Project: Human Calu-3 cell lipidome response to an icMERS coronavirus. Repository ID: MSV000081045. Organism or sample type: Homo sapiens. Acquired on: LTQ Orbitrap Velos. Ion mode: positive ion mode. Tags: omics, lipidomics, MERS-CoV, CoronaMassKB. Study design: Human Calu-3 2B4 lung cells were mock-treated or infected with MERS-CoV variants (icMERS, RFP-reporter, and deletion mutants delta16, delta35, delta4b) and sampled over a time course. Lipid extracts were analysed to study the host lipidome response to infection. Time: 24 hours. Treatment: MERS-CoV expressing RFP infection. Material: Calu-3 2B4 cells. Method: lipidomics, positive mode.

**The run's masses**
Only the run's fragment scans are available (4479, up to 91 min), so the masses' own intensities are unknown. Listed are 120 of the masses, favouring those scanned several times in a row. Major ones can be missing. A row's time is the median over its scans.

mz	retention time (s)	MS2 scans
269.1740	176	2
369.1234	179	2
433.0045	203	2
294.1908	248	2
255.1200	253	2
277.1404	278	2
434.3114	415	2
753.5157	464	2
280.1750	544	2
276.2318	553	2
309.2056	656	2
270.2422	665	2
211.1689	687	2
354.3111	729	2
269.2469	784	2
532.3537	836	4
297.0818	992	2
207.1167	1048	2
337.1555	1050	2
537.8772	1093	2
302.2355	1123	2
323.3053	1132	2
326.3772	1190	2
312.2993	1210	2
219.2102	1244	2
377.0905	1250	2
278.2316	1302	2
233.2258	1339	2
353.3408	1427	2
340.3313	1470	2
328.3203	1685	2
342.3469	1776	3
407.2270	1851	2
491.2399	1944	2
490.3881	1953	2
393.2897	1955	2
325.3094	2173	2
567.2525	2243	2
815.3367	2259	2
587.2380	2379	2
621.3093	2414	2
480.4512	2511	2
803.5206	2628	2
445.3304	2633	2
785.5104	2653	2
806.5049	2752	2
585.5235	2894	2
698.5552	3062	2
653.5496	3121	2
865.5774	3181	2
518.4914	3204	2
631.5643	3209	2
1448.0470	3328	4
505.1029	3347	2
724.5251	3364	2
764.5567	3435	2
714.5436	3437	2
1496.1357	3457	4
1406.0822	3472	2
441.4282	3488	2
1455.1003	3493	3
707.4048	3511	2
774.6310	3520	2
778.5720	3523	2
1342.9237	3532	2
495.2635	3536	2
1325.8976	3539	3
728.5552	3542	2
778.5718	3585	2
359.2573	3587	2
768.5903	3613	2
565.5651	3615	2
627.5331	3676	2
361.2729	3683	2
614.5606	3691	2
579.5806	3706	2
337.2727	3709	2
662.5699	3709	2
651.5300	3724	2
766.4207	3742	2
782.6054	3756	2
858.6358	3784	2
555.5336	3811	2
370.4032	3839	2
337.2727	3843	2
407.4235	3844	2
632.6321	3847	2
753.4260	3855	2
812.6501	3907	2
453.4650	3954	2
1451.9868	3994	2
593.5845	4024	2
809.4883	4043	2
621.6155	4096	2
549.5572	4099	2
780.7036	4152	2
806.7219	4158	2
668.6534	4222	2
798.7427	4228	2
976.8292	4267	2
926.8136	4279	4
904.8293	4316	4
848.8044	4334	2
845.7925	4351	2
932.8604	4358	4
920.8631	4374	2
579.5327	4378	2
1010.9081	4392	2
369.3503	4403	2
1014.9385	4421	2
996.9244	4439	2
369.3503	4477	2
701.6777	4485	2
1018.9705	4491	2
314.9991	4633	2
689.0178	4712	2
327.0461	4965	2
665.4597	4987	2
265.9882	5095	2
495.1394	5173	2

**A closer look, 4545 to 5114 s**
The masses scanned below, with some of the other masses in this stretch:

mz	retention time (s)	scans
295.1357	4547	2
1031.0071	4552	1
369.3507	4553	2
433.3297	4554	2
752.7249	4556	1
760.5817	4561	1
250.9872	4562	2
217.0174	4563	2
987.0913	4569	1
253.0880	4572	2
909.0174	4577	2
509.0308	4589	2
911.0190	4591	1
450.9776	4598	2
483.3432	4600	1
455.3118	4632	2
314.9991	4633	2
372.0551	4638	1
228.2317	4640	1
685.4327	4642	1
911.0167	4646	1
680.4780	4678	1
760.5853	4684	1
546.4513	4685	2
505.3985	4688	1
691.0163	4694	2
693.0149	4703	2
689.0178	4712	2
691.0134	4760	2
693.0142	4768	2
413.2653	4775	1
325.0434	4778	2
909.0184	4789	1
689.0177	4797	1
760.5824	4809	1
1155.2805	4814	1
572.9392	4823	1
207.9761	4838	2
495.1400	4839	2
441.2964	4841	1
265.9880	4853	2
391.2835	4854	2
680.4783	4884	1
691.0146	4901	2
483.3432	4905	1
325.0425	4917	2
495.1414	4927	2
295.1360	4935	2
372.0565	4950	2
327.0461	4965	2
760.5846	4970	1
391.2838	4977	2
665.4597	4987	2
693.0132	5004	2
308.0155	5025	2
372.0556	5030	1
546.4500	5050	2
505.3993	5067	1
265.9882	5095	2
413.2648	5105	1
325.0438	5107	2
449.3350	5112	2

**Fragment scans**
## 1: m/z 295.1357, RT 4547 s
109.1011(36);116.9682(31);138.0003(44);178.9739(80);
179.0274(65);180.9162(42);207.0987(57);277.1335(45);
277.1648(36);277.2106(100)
Small ions: 109.1011 C8H13+.

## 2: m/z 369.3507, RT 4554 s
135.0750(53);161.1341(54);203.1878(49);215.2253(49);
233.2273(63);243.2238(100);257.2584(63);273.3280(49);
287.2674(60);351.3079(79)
Composition C27H45+; not identified further. A better scan would help confirm this. Much of the strong signal is not assigned to this ion.

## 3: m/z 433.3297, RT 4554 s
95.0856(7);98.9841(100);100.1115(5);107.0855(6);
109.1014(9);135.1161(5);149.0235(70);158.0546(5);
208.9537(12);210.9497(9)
Ion formula probably C27H45O4+.

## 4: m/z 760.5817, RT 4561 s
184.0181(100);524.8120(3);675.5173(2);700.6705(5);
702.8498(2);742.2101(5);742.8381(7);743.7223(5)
Composition C42H83NO8P+; not identified further. A better scan would help confirm this. Much of the strong signal is not assigned to this ion.

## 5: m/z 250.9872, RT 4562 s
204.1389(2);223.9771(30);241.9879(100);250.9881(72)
Reads as inorganic or metal-containing ion. Estimated probability 0.80.

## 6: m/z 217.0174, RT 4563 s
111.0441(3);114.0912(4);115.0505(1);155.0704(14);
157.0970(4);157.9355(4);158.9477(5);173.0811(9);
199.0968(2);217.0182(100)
Small ions: 111.0441 C6H7O2+.

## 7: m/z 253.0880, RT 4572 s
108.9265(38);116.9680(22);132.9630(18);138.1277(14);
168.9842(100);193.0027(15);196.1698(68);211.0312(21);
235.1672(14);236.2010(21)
No confident match or formula.

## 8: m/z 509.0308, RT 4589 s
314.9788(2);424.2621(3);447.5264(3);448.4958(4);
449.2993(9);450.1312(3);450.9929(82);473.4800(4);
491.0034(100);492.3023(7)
Reads as inorganic or metal-containing ion. A better scan would help confirm this. Estimated probability 0.78.

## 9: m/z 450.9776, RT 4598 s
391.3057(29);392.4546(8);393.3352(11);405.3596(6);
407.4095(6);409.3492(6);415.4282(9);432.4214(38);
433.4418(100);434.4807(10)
Reads as inorganic or metal-containing ion. A better scan would help confirm this. Estimated probability 0.78.

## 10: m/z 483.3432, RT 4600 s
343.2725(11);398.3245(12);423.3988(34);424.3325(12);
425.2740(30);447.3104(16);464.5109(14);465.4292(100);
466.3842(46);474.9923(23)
Ion formula probably C29H48NaO4+. This ion alone may not settle the call.

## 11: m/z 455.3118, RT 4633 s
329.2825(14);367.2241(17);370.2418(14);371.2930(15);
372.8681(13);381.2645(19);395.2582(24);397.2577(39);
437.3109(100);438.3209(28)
Ion formula probably C27H44NaO4+. This ion alone may not settle the call.

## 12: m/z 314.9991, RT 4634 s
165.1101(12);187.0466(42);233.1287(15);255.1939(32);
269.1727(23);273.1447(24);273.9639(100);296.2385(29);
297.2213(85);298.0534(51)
Reads as inorganic or metal-containing ion. A better scan would help confirm this. Estimated probability 0.78.

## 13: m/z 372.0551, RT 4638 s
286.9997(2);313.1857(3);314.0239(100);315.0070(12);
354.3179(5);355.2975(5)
Reads as inorganic or metal-containing ion. A better scan would help confirm this. Estimated probability 0.78.

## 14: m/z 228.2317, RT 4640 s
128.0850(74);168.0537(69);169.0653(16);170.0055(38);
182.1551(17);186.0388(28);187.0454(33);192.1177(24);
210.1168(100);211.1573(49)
Ion formula probably C14H30NO+. Much of the strong signal is not assigned to this ion.

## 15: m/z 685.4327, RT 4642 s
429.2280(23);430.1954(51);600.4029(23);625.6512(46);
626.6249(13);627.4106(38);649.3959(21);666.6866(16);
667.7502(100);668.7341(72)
Composition C42H63NaO4P+; not identified further. This ion alone may not settle the call.

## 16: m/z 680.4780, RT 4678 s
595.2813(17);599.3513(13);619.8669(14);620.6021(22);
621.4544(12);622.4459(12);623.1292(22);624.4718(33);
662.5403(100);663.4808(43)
Ion formula probably C42H67NO4P+. This ion alone may not settle the call.

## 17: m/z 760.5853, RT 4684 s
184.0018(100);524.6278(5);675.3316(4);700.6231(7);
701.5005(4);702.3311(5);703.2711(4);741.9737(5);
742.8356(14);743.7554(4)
Composition C42H83NO8P+; not identified further. A better scan would help confirm this.

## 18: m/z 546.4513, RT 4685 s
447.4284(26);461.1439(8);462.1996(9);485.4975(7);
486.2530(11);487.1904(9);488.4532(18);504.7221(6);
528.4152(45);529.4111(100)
Ion formula probably C34H60NO4+. A better scan would help confirm this.

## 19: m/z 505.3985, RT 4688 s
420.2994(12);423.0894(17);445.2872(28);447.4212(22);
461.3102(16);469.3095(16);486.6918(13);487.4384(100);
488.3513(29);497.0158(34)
Ion formula probably C30H53N2O4+. A better scan would help confirm this. Much of the strong signal is not assigned to this ion.

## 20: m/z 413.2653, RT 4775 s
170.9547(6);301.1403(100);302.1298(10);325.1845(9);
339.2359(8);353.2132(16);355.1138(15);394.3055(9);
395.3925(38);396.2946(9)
Ion formula probably C24H38NaO4+. Estimated probability 0.66. Class: Benzene and substituted derivatives.
Chance of each structure for C24H38O4 [M+Na]+: Diisooctyl phthalate, CC(C)CCCCCOC(=O)c1ccccc1C(=O)OCCCCCC(C)C: 0.07; Dioctyl Phthalate, CCCCCCCCOC(=O)c1ccccc1C(=O)OCCCCCCCC: 0.05; not listed: 0.88
Annotated peaks: 301.1403 = C16H22NaO4+

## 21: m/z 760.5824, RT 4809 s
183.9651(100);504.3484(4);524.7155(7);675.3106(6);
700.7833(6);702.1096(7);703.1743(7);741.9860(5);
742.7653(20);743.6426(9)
Composition C42H83NO8P+; not identified further. Estimated probability 0.96. Class: Glycerophospholipids.
Annotated peaks: 183.9651 = C2H3NO7P+

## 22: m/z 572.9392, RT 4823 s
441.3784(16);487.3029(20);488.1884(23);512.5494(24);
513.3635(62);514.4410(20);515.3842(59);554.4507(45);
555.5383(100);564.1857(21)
Reads as inorganic or metal-containing ion. A better scan would help confirm this. Estimated probability 0.71.

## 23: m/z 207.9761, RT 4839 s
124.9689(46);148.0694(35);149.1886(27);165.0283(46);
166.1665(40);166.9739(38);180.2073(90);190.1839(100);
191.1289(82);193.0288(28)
No annotation.

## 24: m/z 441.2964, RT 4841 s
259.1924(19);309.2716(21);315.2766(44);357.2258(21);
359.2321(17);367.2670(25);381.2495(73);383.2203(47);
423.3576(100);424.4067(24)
Ion formula probably C26H42NaO4+. This ion alone may not settle the call.

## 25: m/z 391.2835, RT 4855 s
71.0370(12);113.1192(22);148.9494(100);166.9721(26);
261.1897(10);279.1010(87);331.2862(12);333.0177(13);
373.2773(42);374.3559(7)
Ion formula probably C24H39O4+. Much of the strong signal is not assigned to this ion.

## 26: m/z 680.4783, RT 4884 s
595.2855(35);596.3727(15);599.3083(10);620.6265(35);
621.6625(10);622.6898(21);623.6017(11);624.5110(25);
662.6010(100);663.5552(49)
Ion formula probably C42H67NO4P+. This ion alone may not settle the call. Much of the strong signal is not assigned to this ion.

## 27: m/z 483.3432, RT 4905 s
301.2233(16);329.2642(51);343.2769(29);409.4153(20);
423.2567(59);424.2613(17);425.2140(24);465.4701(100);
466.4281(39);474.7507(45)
Composition C29H48NaO4+; not identified further. This ion alone may not settle the call.

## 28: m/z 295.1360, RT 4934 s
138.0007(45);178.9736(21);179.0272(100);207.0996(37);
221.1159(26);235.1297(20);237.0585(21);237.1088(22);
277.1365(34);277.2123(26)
Unknown.

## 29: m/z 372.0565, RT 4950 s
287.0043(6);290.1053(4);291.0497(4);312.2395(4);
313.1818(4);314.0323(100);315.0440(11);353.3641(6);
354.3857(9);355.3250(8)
Unassigned.

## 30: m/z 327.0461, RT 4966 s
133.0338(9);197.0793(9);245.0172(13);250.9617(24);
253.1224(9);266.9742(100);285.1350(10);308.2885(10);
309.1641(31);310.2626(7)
Ion formula probably C13H15N2O4S2+. A better scan would help confirm this. Much of the strong signal is not assigned to this ion.

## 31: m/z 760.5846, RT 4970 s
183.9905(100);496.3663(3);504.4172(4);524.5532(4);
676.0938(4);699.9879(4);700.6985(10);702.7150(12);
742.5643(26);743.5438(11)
Ion formula probably C42H83NO8P+.

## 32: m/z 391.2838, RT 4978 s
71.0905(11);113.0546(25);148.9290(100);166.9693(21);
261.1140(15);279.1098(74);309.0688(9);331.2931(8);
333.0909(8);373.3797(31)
Ion formula probably C24H39O4+. A better scan would help confirm this. Much of the strong signal is not assigned to this ion.

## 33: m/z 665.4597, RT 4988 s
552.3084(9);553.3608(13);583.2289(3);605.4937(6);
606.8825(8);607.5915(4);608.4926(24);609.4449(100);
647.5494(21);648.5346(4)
Tentatively Tris(2,4-di-tert-butylphenyl)phosphate, CC(C)(C)c1ccc(OP(=O)(Oc2ccc(C(C)(C)C)cc2C(C)(C)C)Oc2ccc(C(C)(C)C)cc2C(C)(C)C)c(C(C)(C)C)c1 (C42H63O4P, [M+H]+). The selected precursor is its M+2 isotope peak. Estimated probability 0.60.

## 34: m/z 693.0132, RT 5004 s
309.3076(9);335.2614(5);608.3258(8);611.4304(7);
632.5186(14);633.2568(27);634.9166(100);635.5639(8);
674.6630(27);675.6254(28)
Reads as inorganic or metal-containing ion. A better scan would help confirm this. Estimated probability 0.78.

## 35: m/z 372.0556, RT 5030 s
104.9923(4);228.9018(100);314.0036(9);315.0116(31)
Reads as inorganic or metal-containing ion. A better scan would help confirm this. Estimated probability 0.78.

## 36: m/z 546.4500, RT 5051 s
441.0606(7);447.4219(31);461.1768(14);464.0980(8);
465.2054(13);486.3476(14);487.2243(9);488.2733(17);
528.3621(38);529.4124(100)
Ion formula probably C34H60NO4+.

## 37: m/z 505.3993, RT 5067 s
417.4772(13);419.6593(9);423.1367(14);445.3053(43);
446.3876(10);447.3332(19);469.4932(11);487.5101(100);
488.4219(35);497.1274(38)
Ion formula probably C30H53N2O4+. A better scan would help confirm this.

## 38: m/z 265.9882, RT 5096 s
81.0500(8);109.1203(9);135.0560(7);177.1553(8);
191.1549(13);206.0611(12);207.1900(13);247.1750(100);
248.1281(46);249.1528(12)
Reads as inorganic or metal-containing ion. A better scan would help confirm this. Estimated probability 0.78.

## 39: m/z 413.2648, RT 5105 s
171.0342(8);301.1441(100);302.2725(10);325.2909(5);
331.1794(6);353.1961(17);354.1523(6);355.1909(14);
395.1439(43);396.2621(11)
Ion formula probably C24H38NaO4+.

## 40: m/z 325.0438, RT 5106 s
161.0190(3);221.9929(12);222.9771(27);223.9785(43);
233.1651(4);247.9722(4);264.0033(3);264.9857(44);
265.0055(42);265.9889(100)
Reads as calcium adduct ion (CaC16H15NO2S+). Estimated probability 0.63.

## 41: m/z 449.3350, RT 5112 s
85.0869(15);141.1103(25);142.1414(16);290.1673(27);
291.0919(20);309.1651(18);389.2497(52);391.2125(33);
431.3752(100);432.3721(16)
Ion formula probably C26H45N2O4+. A better scan would help confirm this. Much of the strong signal is not assigned to this ion.

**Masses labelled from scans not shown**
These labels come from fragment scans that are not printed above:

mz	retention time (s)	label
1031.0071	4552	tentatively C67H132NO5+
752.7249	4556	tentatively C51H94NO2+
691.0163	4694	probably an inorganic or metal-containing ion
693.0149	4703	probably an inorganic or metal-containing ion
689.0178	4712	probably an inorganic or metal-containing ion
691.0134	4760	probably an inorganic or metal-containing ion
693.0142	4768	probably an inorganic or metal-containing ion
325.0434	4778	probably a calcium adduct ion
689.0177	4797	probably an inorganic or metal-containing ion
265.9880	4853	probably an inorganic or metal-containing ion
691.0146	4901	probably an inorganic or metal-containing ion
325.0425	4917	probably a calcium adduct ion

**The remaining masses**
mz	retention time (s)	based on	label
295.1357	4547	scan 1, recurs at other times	unlabelled (perhaps background, or a peak's tail)
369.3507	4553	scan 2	probably C27H45+ (the spectrum may be mixed)
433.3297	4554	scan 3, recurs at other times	tentatively C27H45O4+ (perhaps background, or a peak's tail)
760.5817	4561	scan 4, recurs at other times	probably C42H83NO8P+ (the spectrum may be mixed) (perhaps background, or a peak's tail)
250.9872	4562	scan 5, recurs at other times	probably an inorganic or metal-containing ion (perhaps background, or a peak's tail)
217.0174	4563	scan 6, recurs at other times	unlabelled (perhaps background, or a peak's tail)
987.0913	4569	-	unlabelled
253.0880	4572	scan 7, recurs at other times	unlabelled (perhaps background, or a peak's tail)
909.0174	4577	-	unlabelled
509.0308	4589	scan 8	probably an inorganic or metal-containing ion
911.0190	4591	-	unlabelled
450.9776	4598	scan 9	probably an inorganic or metal-containing ion
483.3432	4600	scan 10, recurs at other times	tentatively C29H48NaO4+ (perhaps background, or a peak's tail)
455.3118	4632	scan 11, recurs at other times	tentatively C27H44NaO4+ (perhaps background, or a peak's tail)
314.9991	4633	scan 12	probably an inorganic or metal-containing ion
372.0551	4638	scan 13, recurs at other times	probably an inorganic or metal-containing ion (perhaps background, or a peak's tail)
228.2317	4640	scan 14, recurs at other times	tentatively C14H30NO+ (the spectrum may be mixed) (perhaps background, or a peak's tail)
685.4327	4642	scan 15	probably C42H63NaO4P+
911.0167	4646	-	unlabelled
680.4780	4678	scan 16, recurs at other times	tentatively C42H67NO4P+ (perhaps background, or a peak's tail)
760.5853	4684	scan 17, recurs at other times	probably C42H83NO8P+ (perhaps background, or a peak's tail)
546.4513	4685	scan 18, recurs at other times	tentatively C34H60NO4+ (perhaps background, or a peak's tail)
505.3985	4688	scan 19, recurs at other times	tentatively C30H53N2O4+ (the spectrum may be mixed) (perhaps background, or a peak's tail)
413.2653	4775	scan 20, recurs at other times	tentatively C24H38NaO4+ (perhaps background, or a peak's tail)
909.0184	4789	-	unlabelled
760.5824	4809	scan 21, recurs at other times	C42H83NO8P+ (perhaps background, or a peak's tail)
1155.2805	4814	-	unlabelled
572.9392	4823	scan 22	probably an inorganic or metal-containing ion
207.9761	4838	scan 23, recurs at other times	unlabelled (perhaps background, or a peak's tail)
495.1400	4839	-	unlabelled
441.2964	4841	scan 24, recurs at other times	tentatively C26H42NaO4+ (perhaps background, or a peak's tail)
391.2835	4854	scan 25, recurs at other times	tentatively C24H39O4+ (the spectrum may be mixed) (perhaps background, or a peak's tail)
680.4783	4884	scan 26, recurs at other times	tentatively C42H67NO4P+ (the spectrum may be mixed) (perhaps background, or a peak's tail)
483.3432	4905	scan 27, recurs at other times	probably C29H48NaO4+ (perhaps background, or a peak's tail)
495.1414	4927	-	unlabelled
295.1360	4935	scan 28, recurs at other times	unlabelled (perhaps background, or a peak's tail)
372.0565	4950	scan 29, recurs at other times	unlabelled (perhaps background, or a peak's tail)
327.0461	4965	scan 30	tentatively C13H15N2O4S2+ (the spectrum may be mixed)
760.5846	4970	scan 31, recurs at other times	tentatively C42H83NO8P+ (perhaps background, or a peak's tail)
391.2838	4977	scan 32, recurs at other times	tentatively C24H39O4+ (the spectrum may be mixed) (perhaps background, or a peak's tail)
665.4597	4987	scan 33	perhaps an isotope peak of C42H64O4P+
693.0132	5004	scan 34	probably an inorganic or metal-containing ion
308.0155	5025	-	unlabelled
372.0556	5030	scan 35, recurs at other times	probably an inorganic or metal-containing ion (perhaps background, or a peak's tail)
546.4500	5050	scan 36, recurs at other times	tentatively C34H60NO4+ (perhaps background, or a peak's tail)
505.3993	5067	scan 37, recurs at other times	tentatively C30H53N2O4+ (perhaps background, or a peak's tail)
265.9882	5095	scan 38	probably an inorganic or metal-containing ion
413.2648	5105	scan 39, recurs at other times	tentatively C24H38NaO4+ (perhaps background, or a peak's tail)
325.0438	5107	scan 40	probably a calcium adduct ion
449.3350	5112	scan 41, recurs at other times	tentatively C26H45N2O4+ (the spectrum may be mixed) (perhaps background, or a peak's tail)